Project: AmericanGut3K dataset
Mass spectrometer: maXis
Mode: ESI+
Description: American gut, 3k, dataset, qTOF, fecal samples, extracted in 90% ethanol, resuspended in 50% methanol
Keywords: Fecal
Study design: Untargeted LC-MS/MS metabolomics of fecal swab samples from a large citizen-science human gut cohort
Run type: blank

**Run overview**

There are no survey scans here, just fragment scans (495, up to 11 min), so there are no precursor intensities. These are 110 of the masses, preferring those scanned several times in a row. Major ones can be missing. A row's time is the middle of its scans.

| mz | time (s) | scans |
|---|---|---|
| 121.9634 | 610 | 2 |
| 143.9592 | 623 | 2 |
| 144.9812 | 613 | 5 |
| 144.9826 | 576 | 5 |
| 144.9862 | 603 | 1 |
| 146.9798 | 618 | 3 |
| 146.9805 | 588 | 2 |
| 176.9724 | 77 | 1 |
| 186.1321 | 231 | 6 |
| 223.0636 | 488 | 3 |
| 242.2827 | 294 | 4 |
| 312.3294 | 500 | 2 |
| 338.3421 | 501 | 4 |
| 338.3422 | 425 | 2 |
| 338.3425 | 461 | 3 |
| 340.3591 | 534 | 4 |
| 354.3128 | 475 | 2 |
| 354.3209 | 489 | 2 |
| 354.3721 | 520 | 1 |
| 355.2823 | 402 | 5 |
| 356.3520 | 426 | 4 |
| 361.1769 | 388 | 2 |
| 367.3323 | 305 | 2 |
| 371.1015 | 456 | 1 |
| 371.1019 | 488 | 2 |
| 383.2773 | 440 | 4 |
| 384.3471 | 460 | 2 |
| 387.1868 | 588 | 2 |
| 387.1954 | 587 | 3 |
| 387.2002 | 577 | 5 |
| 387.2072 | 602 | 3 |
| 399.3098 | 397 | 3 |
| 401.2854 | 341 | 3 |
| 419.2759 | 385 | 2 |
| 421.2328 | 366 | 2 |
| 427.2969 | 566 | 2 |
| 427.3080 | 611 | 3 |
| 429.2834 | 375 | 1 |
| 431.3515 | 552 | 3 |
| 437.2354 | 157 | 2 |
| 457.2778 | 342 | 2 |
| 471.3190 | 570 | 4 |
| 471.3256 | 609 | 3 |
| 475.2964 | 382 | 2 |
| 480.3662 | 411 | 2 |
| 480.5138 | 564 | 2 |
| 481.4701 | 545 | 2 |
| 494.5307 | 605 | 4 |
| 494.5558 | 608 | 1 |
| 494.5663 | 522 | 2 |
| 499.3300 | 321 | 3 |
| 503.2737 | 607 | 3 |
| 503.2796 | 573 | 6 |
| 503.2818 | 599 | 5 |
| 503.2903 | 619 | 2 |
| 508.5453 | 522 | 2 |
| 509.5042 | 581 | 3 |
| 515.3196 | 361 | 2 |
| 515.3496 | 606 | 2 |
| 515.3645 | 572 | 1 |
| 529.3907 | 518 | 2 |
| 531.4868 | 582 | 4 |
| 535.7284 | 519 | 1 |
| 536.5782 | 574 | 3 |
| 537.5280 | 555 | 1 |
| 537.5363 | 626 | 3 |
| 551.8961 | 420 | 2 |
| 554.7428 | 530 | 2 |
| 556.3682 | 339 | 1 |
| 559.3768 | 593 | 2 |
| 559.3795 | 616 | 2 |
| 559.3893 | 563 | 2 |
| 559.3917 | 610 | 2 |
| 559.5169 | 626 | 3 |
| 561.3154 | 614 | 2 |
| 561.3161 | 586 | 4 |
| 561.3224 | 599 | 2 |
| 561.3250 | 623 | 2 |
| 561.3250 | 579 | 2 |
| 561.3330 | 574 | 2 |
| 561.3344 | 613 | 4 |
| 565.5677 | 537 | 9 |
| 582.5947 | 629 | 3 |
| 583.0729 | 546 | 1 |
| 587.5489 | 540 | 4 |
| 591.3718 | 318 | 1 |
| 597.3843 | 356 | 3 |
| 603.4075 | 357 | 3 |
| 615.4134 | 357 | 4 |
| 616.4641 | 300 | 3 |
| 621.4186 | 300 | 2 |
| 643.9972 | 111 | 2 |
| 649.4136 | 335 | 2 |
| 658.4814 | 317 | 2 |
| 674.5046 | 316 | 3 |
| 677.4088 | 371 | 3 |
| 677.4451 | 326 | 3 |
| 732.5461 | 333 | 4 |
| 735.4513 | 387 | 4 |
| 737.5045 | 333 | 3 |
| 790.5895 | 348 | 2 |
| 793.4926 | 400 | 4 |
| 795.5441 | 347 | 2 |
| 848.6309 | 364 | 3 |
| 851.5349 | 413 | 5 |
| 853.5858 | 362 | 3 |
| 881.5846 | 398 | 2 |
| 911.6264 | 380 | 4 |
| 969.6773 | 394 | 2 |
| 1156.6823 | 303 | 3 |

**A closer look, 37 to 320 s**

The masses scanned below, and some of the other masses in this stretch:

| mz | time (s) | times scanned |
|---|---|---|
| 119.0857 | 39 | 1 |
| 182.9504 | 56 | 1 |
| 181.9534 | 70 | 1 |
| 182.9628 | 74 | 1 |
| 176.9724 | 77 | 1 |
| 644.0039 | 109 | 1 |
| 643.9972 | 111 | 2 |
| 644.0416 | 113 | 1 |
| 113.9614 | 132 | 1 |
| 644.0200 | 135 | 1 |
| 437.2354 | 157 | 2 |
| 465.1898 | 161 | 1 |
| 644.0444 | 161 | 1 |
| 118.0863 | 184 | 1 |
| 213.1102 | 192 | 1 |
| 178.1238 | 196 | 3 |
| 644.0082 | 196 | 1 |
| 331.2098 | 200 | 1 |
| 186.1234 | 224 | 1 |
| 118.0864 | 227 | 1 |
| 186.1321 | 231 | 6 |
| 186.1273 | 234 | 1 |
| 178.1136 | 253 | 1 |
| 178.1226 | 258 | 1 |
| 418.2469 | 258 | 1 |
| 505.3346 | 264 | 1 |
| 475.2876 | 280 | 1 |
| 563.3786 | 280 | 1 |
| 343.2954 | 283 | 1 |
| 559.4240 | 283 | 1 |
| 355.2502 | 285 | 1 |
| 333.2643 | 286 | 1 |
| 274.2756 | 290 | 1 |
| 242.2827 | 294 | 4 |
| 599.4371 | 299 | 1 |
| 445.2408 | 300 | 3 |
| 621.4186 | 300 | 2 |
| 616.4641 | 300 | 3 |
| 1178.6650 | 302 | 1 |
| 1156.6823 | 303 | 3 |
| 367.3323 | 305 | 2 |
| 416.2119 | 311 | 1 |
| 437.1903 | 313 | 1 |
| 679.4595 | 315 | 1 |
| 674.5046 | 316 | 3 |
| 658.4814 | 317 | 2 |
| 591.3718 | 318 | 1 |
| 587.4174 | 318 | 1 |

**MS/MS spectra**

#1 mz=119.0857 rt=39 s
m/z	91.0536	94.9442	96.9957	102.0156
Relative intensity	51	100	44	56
Ion formula probably C9H11+.

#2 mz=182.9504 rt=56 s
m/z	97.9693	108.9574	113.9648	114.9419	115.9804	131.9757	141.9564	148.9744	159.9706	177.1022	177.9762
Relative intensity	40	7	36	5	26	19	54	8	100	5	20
Reads as inorganic or metal-containing ion.

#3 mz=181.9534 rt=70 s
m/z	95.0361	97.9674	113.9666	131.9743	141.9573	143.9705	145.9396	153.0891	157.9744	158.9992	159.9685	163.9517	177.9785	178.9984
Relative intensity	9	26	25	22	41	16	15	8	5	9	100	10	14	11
Reads as inorganic or metal-containing ion.

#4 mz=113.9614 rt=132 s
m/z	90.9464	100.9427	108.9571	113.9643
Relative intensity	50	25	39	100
Reads as inorganic or metal-containing ion. A better scan would help confirm this.

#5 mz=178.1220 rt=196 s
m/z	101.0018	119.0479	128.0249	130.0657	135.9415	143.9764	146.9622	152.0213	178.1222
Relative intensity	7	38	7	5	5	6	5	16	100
Ion formula probably C11H16NO+.

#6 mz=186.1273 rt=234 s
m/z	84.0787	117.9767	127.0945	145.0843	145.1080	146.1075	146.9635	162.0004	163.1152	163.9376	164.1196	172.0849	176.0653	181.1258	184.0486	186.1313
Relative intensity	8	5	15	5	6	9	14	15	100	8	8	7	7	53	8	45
Ion formula probably C13H16N+. Some main peaks are unassigned, so the spectrum may be mixed.

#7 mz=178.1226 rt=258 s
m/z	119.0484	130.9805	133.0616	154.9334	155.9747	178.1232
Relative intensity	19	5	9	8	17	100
The ion is C11H16NO+.

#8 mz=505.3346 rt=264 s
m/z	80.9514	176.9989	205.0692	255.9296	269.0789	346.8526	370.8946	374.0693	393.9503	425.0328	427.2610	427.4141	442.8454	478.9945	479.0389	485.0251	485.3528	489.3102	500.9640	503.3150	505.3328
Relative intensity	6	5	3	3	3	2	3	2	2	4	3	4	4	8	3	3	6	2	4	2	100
Ion formula probably C26H49O9+. A better scan would help confirm this.

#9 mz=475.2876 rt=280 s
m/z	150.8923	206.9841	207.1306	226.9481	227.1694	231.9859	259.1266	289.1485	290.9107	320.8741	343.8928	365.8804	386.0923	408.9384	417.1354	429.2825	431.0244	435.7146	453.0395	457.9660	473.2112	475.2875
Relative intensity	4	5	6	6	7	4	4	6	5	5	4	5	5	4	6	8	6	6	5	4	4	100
Ion formula probably C28H43O4S+. A better scan would help confirm this.

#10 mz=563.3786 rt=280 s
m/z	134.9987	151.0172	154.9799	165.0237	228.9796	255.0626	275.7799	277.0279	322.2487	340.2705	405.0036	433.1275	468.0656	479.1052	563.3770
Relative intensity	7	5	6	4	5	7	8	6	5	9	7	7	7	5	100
Ion formula probably C27H56NaO10+. This ion alone may not settle the call.

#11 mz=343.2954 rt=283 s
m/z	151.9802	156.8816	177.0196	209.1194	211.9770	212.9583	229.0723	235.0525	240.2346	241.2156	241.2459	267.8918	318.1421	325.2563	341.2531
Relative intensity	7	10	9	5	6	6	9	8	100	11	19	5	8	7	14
Ion formula probably C19H39N2O3+.

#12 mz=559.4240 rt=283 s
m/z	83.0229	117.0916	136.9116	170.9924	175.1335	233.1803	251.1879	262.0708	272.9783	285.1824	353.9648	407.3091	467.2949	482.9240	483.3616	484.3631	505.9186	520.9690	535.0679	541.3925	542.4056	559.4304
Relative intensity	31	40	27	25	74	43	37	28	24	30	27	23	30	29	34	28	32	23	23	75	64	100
Fragments with one fitting formula: 117.0916 C6H13O2+, 83.0229 C3H3N2O+. Formula: undetermined. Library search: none.

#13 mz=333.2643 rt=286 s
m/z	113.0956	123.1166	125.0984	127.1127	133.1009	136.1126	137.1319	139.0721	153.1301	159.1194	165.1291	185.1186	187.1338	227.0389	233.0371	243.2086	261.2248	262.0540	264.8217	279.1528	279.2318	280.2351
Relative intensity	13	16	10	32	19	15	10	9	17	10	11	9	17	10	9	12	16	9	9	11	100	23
Ion formula probably C18H37O5+.

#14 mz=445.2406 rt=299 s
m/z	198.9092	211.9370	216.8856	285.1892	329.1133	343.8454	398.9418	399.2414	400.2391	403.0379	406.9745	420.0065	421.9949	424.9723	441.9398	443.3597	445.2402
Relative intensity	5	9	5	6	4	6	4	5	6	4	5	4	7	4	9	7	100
The ion is C20H38NaO9+. A better scan would help confirm this.

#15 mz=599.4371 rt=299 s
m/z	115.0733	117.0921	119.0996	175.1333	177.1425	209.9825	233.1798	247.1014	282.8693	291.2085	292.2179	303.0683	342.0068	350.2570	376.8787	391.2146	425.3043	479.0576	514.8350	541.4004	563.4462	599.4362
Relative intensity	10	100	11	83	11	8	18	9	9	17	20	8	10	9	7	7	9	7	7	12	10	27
The ion is C30H63O11+.

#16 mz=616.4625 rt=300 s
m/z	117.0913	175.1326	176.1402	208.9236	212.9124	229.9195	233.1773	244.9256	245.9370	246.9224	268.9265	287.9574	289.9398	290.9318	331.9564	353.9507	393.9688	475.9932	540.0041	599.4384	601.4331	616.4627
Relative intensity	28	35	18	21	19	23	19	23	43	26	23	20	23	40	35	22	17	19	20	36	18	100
Ion formula probably C30H66NO11+. A better scan would help confirm this. Some main peaks are unassigned, so the spectrum may be mixed.

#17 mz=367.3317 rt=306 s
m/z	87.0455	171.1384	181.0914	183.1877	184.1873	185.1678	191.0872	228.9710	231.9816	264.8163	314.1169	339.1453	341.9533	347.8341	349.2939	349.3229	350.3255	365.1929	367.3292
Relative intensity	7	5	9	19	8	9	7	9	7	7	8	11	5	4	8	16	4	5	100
Ion formula probably C22H43N2O2+. A better scan would help confirm this.

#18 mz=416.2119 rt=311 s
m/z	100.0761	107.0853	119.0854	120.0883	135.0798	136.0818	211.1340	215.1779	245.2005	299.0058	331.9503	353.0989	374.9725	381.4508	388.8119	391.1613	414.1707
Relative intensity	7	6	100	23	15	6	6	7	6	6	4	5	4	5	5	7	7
Fragments with one fitting formula: 119.0854 C9H11+, 107.0853 C8H11+, 100.0761 C5H10NO+. Formula: undetermined. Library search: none.

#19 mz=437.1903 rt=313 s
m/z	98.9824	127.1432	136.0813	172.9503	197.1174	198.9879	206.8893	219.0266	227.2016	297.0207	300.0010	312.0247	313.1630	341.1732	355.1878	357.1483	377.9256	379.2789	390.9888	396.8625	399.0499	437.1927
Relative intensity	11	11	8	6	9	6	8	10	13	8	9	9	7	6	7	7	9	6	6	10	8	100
Ion formula probably C24H30NaO6+. A better scan would help confirm this.

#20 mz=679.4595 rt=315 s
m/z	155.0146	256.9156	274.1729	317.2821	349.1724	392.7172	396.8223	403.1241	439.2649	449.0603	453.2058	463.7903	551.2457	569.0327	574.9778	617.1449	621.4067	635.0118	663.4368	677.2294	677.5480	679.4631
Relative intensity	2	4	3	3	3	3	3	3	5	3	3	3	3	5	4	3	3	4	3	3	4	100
Ion formula probably C33H68NaO12+. This ion alone may not settle the call.

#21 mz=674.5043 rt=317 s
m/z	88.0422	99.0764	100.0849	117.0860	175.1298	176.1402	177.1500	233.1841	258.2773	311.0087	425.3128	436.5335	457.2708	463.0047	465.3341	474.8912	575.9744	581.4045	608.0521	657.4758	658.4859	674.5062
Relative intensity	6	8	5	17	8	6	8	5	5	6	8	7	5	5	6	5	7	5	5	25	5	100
The ion is C33H72NO12+. A better scan would help confirm this.

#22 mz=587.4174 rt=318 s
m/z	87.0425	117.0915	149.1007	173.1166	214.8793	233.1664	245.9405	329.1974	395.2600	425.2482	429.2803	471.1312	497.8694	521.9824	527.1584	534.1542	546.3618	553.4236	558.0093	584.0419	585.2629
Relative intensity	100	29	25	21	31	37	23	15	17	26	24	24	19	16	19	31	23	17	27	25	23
Ion formula probably C32H59O9+. A better scan would help confirm this. Some main peaks are unassigned, so the spectrum may be mixed.

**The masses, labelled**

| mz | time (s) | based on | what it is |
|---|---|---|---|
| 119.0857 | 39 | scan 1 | tentatively C9H11+ |
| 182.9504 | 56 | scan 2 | probably an inorganic or metal-containing ion |
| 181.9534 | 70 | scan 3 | probably an inorganic or metal-containing ion |
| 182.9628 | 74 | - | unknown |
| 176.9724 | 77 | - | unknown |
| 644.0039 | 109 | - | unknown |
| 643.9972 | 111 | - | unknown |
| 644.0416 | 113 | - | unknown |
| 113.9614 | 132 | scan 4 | probably an inorganic or metal-containing ion |
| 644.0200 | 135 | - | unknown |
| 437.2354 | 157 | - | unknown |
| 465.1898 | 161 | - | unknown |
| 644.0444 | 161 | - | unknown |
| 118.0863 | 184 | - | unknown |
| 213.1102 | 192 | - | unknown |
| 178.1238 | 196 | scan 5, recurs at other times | tentatively C11H16NO+ (perhaps background, or a peak's tail) |
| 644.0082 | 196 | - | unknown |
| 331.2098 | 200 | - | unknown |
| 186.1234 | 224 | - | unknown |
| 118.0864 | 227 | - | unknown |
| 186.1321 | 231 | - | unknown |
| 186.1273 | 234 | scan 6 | tentatively C13H16N+ (the spectrum may be mixed) |
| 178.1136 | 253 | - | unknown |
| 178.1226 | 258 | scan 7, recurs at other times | probably C11H16NO+ (perhaps background, or a peak's tail) |
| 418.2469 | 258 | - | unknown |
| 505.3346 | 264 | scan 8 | tentatively C26H49O9+ |
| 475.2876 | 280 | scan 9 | tentatively C28H43O4S+ |
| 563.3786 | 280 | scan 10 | tentatively C27H56NaO10+ |
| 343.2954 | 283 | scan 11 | tentatively C19H39N2O3+ |
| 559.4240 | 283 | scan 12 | unknown |
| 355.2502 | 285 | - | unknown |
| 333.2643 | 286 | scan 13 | tentatively C18H37O5+ |
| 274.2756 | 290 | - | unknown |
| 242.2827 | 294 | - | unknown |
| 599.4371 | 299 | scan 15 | probably C30H63O11+ |
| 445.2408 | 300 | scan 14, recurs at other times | probably C20H38NaO9+ (perhaps background, or a peak's tail) |
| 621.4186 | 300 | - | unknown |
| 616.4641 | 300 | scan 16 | tentatively C30H66NO11+ (the spectrum may be mixed) |
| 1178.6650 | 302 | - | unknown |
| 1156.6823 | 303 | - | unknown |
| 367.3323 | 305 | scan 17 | tentatively C22H43N2O2+ |
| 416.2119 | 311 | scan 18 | unknown |
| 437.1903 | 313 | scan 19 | tentatively C24H30NaO6+ |
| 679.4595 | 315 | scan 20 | tentatively C33H68NaO12+ |
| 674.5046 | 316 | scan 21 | probably C33H72NO12+ |
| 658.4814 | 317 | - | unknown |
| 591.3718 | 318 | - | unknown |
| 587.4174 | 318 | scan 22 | tentatively C32H59O9+ (the spectrum may be mixed) |